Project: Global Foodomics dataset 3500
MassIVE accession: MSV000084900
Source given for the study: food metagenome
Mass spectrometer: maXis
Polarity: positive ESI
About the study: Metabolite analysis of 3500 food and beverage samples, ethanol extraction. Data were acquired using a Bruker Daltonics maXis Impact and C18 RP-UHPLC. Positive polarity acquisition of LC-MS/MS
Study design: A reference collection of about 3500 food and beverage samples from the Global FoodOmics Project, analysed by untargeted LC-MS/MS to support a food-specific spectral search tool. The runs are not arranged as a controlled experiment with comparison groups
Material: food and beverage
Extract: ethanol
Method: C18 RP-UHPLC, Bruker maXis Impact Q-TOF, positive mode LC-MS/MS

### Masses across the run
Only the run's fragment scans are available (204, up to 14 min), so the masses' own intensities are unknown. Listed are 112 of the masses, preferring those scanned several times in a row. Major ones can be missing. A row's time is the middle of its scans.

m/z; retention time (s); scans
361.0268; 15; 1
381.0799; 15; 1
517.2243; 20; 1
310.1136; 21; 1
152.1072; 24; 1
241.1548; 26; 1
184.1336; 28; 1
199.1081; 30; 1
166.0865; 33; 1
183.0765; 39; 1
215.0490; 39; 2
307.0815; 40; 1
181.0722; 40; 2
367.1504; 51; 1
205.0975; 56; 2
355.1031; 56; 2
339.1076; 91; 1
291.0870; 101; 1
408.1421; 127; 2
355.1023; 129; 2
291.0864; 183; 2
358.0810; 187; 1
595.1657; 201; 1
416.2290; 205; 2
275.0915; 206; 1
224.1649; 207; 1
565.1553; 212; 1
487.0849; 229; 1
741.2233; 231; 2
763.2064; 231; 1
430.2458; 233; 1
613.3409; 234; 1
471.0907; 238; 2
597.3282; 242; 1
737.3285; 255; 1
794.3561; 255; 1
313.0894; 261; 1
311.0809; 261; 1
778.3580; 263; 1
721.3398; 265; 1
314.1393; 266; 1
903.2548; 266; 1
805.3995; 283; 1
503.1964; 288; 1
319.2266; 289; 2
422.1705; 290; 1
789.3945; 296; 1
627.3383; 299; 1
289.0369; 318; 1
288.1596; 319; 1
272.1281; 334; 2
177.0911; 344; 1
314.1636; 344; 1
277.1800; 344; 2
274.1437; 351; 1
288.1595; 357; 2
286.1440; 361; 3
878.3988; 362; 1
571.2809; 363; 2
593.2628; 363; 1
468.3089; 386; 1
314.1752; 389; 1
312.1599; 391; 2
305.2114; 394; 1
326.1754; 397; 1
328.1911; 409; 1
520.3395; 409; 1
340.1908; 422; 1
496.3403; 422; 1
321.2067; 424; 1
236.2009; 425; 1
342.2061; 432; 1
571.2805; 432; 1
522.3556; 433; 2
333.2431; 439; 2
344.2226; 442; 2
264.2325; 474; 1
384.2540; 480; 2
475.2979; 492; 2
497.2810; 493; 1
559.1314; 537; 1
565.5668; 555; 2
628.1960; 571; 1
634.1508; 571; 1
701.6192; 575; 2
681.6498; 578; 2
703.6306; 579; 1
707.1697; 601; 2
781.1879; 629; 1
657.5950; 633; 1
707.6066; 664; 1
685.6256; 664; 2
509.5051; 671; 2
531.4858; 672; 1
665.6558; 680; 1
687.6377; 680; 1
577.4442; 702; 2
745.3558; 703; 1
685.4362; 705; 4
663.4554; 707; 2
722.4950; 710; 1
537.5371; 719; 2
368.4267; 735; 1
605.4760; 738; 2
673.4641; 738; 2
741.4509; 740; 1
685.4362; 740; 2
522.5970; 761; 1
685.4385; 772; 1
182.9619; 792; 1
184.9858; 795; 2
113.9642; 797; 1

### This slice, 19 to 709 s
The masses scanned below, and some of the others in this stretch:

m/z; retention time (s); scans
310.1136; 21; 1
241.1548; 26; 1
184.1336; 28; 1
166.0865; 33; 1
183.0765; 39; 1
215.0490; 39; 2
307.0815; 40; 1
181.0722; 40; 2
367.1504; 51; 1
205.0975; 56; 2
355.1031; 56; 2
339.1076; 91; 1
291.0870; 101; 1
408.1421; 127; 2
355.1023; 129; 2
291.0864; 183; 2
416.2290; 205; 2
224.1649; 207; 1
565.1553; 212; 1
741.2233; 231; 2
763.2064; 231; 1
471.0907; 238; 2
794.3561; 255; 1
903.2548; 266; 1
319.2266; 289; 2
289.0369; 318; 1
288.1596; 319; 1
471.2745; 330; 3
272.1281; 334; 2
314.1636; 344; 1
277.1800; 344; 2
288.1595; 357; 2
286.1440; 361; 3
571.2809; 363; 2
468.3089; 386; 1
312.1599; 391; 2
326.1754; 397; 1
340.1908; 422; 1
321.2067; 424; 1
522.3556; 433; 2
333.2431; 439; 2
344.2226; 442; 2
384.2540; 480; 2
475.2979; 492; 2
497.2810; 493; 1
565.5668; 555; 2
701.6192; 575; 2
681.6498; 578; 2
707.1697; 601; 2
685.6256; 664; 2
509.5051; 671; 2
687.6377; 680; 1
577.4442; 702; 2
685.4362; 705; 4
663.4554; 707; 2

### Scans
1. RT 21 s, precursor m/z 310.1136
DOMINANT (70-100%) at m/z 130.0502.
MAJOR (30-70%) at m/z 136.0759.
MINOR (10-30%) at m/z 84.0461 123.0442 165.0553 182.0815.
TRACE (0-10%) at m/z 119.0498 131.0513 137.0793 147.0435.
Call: Tentative composition C11H20NO9+. (p = 0.87).
Ranked candidates for C11H19NO9 [M+H]+: NC(CCC(=O)OC1OC(CO)C(O)C(O)C1O)C(=O)O: 0.10; O=C(O)CCC(NC1OC(CO)C(O)C(O)C1O)C(=O)O: 0.09; none of these: 0.81
Assigned peaks: 119.0498 = C8H7O+; 123.0442 = C7H7O2+; 130.0502 = C5H8NO3+; 136.0759 = C8H10NO+; 147.0435 = C9H7O2+; 165.0553 = C9H9O3+; 182.0815 = C9H12NO3+

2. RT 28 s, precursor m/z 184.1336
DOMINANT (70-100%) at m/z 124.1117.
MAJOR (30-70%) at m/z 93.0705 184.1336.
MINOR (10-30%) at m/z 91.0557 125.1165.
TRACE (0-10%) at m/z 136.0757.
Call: Likely formula C10H17NO2 ([M+H]+, ion C10H18NO2+). (p = 0.89).
Ranked candidates for C10H17NO2 [M+H]+: O-acetyltropine, CC(=O)OC1CC2CCC(C1)N2C: 0.12; none of these: 0.88
Assigned peaks: 93.0705 = C7H9+; 124.1117 = C8H14N+; 136.0757 = C8H10NO+; 184.1336 = precursor

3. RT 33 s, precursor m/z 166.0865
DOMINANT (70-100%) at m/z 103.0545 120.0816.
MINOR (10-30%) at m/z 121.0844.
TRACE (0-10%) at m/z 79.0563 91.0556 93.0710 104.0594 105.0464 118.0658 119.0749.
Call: Putatively Phenylalanine (C9H11NO2, [M+H]+): NC(Cc1ccccc1)C(=O)O.
Assigned peaks: 93.0710 = C7H9+ from *Cc1ccccc1; 103.0545 = C8H7+; 120.0816 = C8H10N+ phenylalanine immonium

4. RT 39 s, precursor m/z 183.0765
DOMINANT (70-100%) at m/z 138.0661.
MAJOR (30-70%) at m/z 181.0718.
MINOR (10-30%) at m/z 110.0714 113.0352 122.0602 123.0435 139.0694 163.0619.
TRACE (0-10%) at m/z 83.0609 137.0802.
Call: Tentative composition C8H11N2O3+. A better scan would help confirm this.

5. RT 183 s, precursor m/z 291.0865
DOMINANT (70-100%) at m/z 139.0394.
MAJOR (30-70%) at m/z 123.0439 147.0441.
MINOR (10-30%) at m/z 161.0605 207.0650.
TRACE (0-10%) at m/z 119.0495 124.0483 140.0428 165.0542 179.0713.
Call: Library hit: epicatechin; C15H14O6; [M+H]+; Oc1cc(O)c2c(c1)OC(c1ccc(O)c(O)c1)C(O)C2. The isomer 3`,4,4`,5,7-Pentahydroxyflavan (Oc1cc(O)c2c(c1)OC(c1ccc(O)c(O)c1)CC2O) fits about as well.
Assigned peaks: 119.0495 = C8H7O+; 123.0439 = C7H7O2+; 139.0394 = C7H7O3+; 147.0441 = C9H7O2+; 161.0605 = C10H9O2+; 165.0542 = C9H9O3+; 179.0713 = C10H11O3+; 207.0650 = C11H11O4+

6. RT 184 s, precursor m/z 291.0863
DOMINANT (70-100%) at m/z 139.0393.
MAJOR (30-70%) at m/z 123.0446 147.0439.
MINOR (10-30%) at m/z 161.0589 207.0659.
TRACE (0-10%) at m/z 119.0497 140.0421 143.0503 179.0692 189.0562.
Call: Neutral formula C15H14O6 ([M+H]+); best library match epicatechin, SMILES Oc1cc(O)c2c(c1)OC(c1ccc(O)c(O)c1)C(O)C2. Could also be 3`,4,4`,5,7-Pentahydroxyflavan (Oc1cc(O)c2c(c1)OC(c1ccc(O)c(O)c1)CC2O).
Assigned peaks: 119.0497 = C8H7O+; 123.0446 = C7H7O2+; 139.0393 = C7H7O3+; 143.0503 = C10H7O+; 147.0439 = C9H7O2+; 207.0659 = C11H11O4+

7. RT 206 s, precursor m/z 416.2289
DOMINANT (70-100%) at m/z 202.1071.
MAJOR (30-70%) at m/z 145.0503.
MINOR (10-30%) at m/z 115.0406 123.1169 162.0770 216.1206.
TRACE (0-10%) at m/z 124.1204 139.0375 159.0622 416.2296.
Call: Likely formula C20H33NO8 ([M+H]+, ion C20H34NO8+). (p = 0.93).
Ranked candidates for C20H33NO8 [M+H]+: COC(=O)CCC(=O)OC1CC(C)(C)N(CCOC(=O)CCC(=O)O)C(C)(C)C1 (in silico): 0.21; none of these: 0.79
Assigned peaks: 123.1169 = C9H15+; 145.0503 = C6H9O4+; 162.0770 = C6H12NO4+; 202.1071 = C9H16NO4+; 416.2296 = precursor

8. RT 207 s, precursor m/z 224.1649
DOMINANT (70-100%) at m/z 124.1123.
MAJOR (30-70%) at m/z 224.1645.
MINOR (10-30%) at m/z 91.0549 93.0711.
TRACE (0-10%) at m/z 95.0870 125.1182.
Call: Tentatively Tropigline, CC=C(C)C(=O)OC1CC2CCC(C1)N2C (C13H21NO2, [M+H]+). (p = 0.58).
Ranked candidates for C13H21NO2 [M+H]+: Tropigline, CC=C(C)C(=O)OC1CC2CCC(C1)N2C: 0.58; CC=C(C)C(=O)OC12CCCC(CC1)N2C: 0.05; none of these: 0.37
Assigned peaks: 91.0549 = C7H7+; 124.1123 = C8H14N+; 224.1645 = precursor

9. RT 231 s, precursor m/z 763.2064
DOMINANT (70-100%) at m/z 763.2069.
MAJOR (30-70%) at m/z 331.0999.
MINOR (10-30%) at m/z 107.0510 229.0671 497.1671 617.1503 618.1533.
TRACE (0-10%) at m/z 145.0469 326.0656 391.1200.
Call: Tentatively CC1OC(Oc2c(-c3ccc(O)cc3)oc3cc(OC4OC(CO)C(O)C(O)C4OC4OC(C)C(O)C(O)C4O)cc(O)c3c2=O)C(O)C(O)C1O or a related isomer (C33H40O19, [M+Na]+). (p = 0.51).
Ranked candidates for C33H40O19 [M+Na]+: CC1OC(Oc2c(-c3ccc(O)cc3)oc3cc(OC4OC(CO)C(O)C(O)C4OC4OC(C)C(O)C(O)C4O)cc(O)c3c2=O)C(O)C(O)C1O: 0.17; Kaempferol-3-Glucoside-2''-Rhamnoside-7-Rhamnoside, CC1OC(Oc2cc(O)c3c(=O)c(OC4OC(CO)C(O)C(O)C4OC4OC(C)C(O)C(O)C4O)c(-c4ccc(O)cc4)oc3c2)C(O)C(O)C1O: 0.08; CC1OC(OCC2OC(Oc3c(-c4ccc(O)cc4)oc4cc(C5OC(CO)C(O)C(O)C5O)cc(O)c4c3=O)C(O)C(O)C2O)C(O)C(O)C1O: 0.05; Grosvenorine, CC1OC(Oc2c(-c3ccc(O)cc3)oc3cc(OC4OC(C)C(O)C(O)C4OC4OC(CO)C(O)C(O)C4O)cc(O)c3c2=O)C(O)C(O)C1O: 0.05; none of these: 0.65
Assigned peaks: 145.0469 = C4H10NaO4+; 331.0999 = C12H20NaO9+; 497.1671 = C23H29O12+; 763.2069 = precursor

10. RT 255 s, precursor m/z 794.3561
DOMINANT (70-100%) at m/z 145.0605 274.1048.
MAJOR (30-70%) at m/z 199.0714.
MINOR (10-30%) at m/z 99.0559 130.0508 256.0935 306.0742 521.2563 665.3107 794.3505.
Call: Low-mass fragments fit 145.0605 C5H9N2O3+, 99.0559 C4H7N2O+.

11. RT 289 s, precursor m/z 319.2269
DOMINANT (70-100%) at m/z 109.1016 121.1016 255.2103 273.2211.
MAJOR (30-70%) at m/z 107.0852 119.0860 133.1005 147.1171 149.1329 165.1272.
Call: Ion formula C20H31O3+; adduct and structure open. (p = 1.00).
Assigned peaks: 107.0852 = C8H11+; 109.1016 = C8H13+; 119.0860 = C9H11+; 121.1016 = C9H13+; 133.1005 = C10H13+; 147.1171 = C11H15+; 149.1329 = C11H17+; 165.1272 = C11H17O+; 255.2103 = C19H27+; 273.2211 = C19H29O+

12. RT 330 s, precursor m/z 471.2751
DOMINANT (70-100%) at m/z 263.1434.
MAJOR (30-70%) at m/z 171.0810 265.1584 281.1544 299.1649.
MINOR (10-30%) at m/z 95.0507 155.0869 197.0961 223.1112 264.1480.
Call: C28H38O6, [M+H]+: C12(C)C(=O)CC=CC1(O)C1OC1C1C3CCC(C(C)C4CC(C)=C(CO)C(=O)O4)C3(C)CCC12 or an isomer (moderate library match). The isomer Withastramonolide, 12-deoxy (CC1=C(CO)C(=O)OC(C(C)C2CCC3C4C5OC5C5(O)CC=CC(=O)C5(C)C4CCC23C)C1) fits about as well.
Assigned peaks: 171.0810 = C12H11O+; 197.0961 = C14H13O+; 223.1112 = C16H15O+; 263.1434 = C19H19O+; 265.1584 = C19H21O+; 281.1544 = C19H21O2+; 299.1649 = C19H23O3+

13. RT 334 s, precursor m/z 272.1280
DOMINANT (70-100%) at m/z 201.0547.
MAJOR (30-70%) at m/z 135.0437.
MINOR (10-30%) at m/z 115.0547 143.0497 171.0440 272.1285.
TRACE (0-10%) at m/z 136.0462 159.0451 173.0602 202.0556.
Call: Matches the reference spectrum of Piperyline. Formula C16H17NO3, ion [M+H]+, structure O=C(C=CC=Cc1ccc2c(c1)OCO2)N1CCCC1.
Assigned peaks: 115.0547 = C9H7+; 135.0437 = C8H7O2+; 143.0497 = C10H7O+; 159.0451 = C10H7O2+; 171.0440 = C11H7O2+; 173.0602 = C11H9O2+ from *C=CC=Cc1ccc2c(c1)OCO2; 201.0547 = C12H9O3+ from *C(=O)C=CC=Cc1ccc2c(c1)OCO2; 272.1285 = precursor

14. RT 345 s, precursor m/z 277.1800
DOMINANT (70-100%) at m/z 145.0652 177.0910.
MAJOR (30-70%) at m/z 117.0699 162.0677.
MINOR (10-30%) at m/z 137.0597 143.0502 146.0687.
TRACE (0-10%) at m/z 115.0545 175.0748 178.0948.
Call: Putatively 6-Gingerol (C17H26O4, [M+H-H2O]+): C(C(=O)CCc1ccc(O)c(OC)c1)C(O)CCCCC.
Assigned peaks: 115.0545 = C9H7+; 117.0699 = C9H9+; 137.0597 = C8H9O2+; 143.0502 = C10H7O+; 145.0652 = C10H9O+; 162.0677 = C10H10O2+•; 175.0748 = C11H11O2+; 177.0910 = C11H13O2+

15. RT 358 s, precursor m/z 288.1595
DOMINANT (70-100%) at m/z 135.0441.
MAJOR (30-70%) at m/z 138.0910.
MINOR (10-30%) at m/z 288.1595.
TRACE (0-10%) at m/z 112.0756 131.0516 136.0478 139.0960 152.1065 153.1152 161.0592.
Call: Level 2: Piperanine | C17H21NO3 | [M+H]+ | O=C(C=CCCc1ccc2c(c1)OCO2)N1CCCCC1.
Assigned peaks: 135.0441 = C8H7O2+ methylenedioxybenzyl or methoxybenzoyl; 138.0910 = C8H12NO+ from *C=CC(=O)N1CCCCC1; 152.1065 = C9H14NO+ from *CC=CC(=O)N1CCCCC1; 161.0592 = C10H9O2+; 288.1595 = precursor

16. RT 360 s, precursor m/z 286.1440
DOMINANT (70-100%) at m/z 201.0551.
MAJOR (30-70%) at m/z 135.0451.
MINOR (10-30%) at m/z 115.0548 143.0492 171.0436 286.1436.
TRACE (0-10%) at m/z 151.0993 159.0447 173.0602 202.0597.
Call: [M+H]+ of Piperine (C17H19NO3); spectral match. O=C(C=CC=Cc1ccc2c(c1)OCO2)N1CCCCC1.
Assigned peaks: 115.0548 = C9H7+; 135.0451 = C8H7O2+; 143.0492 = C10H7O+; 159.0447 = C10H7O2+; 171.0436 = C11H7O2+; 173.0602 = C11H9O2+ from *C=CC=Cc1ccc2c(c1)OCO2; 201.0551 = C12H9O3+ from *C(=O)C=CC=Cc1ccc2c(c1)OCO2; 286.1436 = precursor

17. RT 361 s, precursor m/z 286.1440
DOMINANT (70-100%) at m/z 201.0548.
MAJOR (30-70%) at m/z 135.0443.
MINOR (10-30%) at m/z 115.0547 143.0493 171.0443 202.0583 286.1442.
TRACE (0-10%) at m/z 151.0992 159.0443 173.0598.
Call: [M+H]+ of Piperine (C17H19NO3); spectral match. O=C(C=CC=Cc1ccc2c(c1)OCO2)N1CCCCC1.
Assigned peaks: 115.0547 = C9H7+; 135.0443 = C8H7O2+; 143.0493 = C10H7O+; 159.0443 = C10H7O2+; 171.0443 = C11H7O2+; 173.0598 = C11H9O2+ from *C=CC=Cc1ccc2c(c1)OCO2; 201.0548 = C12H9O3+ from *C(=O)C=CC=Cc1ccc2c(c1)OCO2; 286.1442 = precursor

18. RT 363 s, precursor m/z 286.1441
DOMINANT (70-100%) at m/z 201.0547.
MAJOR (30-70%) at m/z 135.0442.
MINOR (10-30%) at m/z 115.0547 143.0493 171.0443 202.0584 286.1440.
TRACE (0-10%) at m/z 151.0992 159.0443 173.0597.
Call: Neutral formula C17H19NO3 ([M+H]+); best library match Piperine, SMILES O=C(C=CC=Cc1ccc2c(c1)OCO2)N1CCCCC1.
Assigned peaks: 115.0547 = C9H7+; 135.0442 = C8H7O2+; 143.0493 = C10H7O+; 159.0443 = C10H7O2+; 171.0443 = C11H7O2+; 173.0597 = C11H9O2+ from *C=CC=Cc1ccc2c(c1)OCO2; 201.0547 = C12H9O3+ from *C(=O)C=CC=Cc1ccc2c(c1)OCO2; 286.1440 = precursor

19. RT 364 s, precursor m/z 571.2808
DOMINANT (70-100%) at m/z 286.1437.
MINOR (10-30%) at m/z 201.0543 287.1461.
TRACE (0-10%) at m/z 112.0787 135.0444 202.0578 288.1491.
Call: Comes out with scan 16, and the two masses fit one molecule, C17H19NO3, as [M+H]+ there and [2M+H]+ here. That would make the ion C34H39N2O6+.
Assigned peaks: 201.0543 = C12H9O3+; 286.1437 = C17H20NO3+

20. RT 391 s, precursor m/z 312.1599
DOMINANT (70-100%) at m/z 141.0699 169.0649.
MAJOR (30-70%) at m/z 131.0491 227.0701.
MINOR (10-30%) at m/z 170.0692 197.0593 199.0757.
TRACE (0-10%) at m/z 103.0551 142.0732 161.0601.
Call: Ion formula C19H22NO3+; adduct and structure open. (p = 1.00).
Assigned peaks: 103.0551 = C8H7+; 131.0491 = C9H7O+; 141.0699 = C11H9+; 161.0601 = C10H9O2+; 169.0649 = C12H9O+; 197.0593 = C13H9O2+; 199.0757 = C13H11O2+; 227.0701 = C14H11O3+

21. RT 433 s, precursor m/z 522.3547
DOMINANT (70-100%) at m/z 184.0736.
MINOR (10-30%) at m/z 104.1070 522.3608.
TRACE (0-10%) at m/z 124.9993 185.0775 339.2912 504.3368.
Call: Lipid: LPC 18:1 (C26H52NO7P, [M+H]+). The chain is known only by its carbons and double bonds.
Assigned peaks: 104.1070 = C5H14NO+; 124.9993 = C2H6O4P+; 184.0736 = C5H15NO4P+; 522.3608 = precursor

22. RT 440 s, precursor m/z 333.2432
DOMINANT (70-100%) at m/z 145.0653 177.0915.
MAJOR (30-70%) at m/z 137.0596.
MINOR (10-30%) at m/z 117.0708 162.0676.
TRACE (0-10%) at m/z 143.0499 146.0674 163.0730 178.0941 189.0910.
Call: [M+H-H2O]+ of 10-Gingerol (C21H34O4); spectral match. CCCCCCCCCC(O)CC(=O)CCc1ccc(O)c(OC)c1 Chain isomers are possible.
Assigned peaks: 117.0708 = C9H9+; 137.0596 = C8H9O2+; 145.0653 = C10H9O+; 162.0676 = C10H10O2+•; 177.0915 = C11H13O2+

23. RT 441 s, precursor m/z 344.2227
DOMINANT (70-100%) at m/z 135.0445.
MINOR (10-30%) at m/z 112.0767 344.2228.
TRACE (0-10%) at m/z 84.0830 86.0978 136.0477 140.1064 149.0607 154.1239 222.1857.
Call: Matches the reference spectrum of Piperolein B. Formula C21H29NO3, ion [M+H]+, structure O=C(CCCCCCC=Cc1ccc2c(c1)OCO2)N1CCCCC1.
Assigned peaks: 112.0767 = C6H10NO+ from *C(=O)N1CCCCC1; 135.0445 = C8H7O2+; 140.1064 = C8H14NO+ from *CCC(=O)N1CCCCC1; 222.1857 = C14H24NO+ from *C=CCCCCCCC(=O)N1CCCCC1; 344.2228 = precursor

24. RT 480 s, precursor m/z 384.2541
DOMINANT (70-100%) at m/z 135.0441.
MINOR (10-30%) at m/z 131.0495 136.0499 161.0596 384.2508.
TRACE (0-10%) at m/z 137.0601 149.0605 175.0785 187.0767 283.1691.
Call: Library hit: guineensine; C24H33NO3; [M+H]+; CC(C)CNC(=O)C=CC=CCCCCCCC=Cc1ccc2c(c1)OCO2. The spectrum does not place double bonds or branches.
Assigned peaks: 131.0495 = C9H7O+; 135.0441 = C8H7O2+; 137.0601 = C8H9O2+; 149.0605 = C9H9O2+; 161.0596 = C10H9O2+; 283.1691 = C19H23O2+; 384.2508 = precursor

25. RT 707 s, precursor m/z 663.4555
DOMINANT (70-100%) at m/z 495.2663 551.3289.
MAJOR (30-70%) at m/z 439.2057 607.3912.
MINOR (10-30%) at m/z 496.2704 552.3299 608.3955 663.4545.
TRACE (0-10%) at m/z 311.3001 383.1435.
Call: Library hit: Tris(2,4-di-tert-butylphenyl)phosphate; C42H63O4P; [M+H]+; CC(C)(C)c1ccc(OP(=O)(Oc2ccc(C(C)(C)C)cc2C(C)(C)C)Oc2ccc(C(C)(C)C)cc2C(C)(C)C)c(C(C)(C)C)c1.
Assigned peaks: 439.2057 = C26H32O4P+; 495.2663 = C30H40O4P+; 551.3289 = C34H48O4P+; 607.3912 = C38H56O4P+; 663.4545 = precursor

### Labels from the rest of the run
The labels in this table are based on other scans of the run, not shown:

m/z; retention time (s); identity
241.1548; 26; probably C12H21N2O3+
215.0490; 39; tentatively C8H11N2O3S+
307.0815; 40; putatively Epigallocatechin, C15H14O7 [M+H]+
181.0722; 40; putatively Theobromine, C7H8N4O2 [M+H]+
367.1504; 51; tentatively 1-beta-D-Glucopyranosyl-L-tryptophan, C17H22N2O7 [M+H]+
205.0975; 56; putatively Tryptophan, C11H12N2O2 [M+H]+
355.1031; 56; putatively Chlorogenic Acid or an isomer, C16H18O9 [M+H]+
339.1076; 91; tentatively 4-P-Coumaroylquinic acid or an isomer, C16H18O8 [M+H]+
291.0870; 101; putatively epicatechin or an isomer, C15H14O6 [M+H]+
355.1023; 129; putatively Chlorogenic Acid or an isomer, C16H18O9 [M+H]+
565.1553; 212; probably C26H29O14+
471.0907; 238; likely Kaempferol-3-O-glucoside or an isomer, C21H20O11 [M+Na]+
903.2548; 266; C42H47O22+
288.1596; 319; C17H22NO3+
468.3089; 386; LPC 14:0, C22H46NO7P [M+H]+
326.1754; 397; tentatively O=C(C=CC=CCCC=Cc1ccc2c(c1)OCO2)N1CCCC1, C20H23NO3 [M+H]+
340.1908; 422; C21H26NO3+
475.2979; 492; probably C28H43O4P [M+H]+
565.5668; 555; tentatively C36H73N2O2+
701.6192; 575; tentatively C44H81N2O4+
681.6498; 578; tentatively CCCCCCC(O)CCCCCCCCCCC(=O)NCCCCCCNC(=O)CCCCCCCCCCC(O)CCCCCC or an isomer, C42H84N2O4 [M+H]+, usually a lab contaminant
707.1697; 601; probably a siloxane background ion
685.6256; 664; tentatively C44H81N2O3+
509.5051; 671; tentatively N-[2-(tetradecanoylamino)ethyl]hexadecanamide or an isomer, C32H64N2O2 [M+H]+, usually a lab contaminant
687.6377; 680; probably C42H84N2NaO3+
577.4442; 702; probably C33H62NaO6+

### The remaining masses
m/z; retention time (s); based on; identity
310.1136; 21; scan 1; tentatively C11H20NO9+
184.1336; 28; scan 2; probably C10H17NO2 [M+H]+
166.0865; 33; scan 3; putatively Phenylalanine, C9H11NO2 [M+H]+
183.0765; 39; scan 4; tentatively C8H11N2O3+
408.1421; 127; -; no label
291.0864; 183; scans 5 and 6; putatively epicatechin or an isomer, C15H14O6 [M+H]+
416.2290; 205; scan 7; probably C20H33NO8 [M+H]+
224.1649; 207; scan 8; tentatively Tropigline, C13H21NO2 [M+H]+
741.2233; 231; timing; probably [M+H]+ of the molecule that gives 763.2064 (C33H40O19)
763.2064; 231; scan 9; tentatively CC1OC(Oc2c(-c3ccc(O)cc3)oc3cc(OC4OC(CO)C(O)C(O)C4OC4OC(C)C(O)C(O)C4O)cc(O)c3c2=O)C(O)C(O)C1O or an isomer, C33H40O19 [M+Na]+
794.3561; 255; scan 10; no label
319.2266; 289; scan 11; C20H31O3+
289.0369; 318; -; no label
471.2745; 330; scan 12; tentatively CC1=C(CO)C(=O)OC(C(C)C2CCC3C4C5OC5C5(O)C=CCC(=O)C5(C)C4CCC23C)C1 or an isomer, C28H38O6 [M+H]+
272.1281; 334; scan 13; putatively Piperyline, C16H17NO3 [M+H]+
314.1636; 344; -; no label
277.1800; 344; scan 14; putatively 6-Gingerol, C17H26O4 [M+H-H2O]+
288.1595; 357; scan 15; putatively Piperanine, C17H21NO3 [M+H]+
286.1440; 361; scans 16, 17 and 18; putatively Piperine, C17H19NO3 [M+H]+
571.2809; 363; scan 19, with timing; probably [2M+H]+ of the molecule that gives 286.1440 (putatively Piperine)
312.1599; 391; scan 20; C19H22NO3+
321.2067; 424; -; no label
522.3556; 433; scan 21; LPC 18:1, C26H52NO7P [M+H]+
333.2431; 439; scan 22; putatively 10-Gingerol or an isomer, C21H34O4 [M+H-H2O]+
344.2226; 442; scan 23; putatively Piperolein B, C21H29NO3 [M+H]+
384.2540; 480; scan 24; putatively guineensine or an isomer, C24H33NO3 [M+H]+
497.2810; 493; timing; probably [M+Na]+ of the molecule that gives 475.2979 (C28H43O4P)
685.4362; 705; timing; probably [M+Na]+ of the molecule that gives 663.4554 (putatively Tris(2,4-di-tert-butylphenyl)phosphate), usually a lab contaminant
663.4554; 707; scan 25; putatively Tris(2,4-di-tert-butylphenyl)phosphate, C42H63O4P [M+H]+, usually a lab contaminant

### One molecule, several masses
- At 231 s, 2 masses probably come from one molecule, tentatively CC1OC(Oc2c(-c3ccc(O)cc3)oc3cc(OC4OC(CO)C(O)C(O)C4OC4OC(C)C(O)C(O)C4O)cc(O)c3c2=O)C(O)C(O)C1O or an isomer (C33H40O19): 763.2064 [M+Na]+ and 741.2233 [M+H]+.
- At 361 s, 2 masses probably come from one molecule, putatively Piperine (C17H19NO3): 286.1440 [M+H]+ and 571.2809 [2M+H]+.
- At 492 s, 2 masses probably come from one molecule, C28H43O4P: 475.2979 [M+H]+ and 497.2810 [M+Na]+.
- At 707 s, 2 masses probably come from one molecule, putatively Tris(2,4-di-tert-butylphenyl)phosphate (C42H63O4P), usually a lab contaminant: 663.4554 [M+H]+ and 685.4362 [M+Na]+.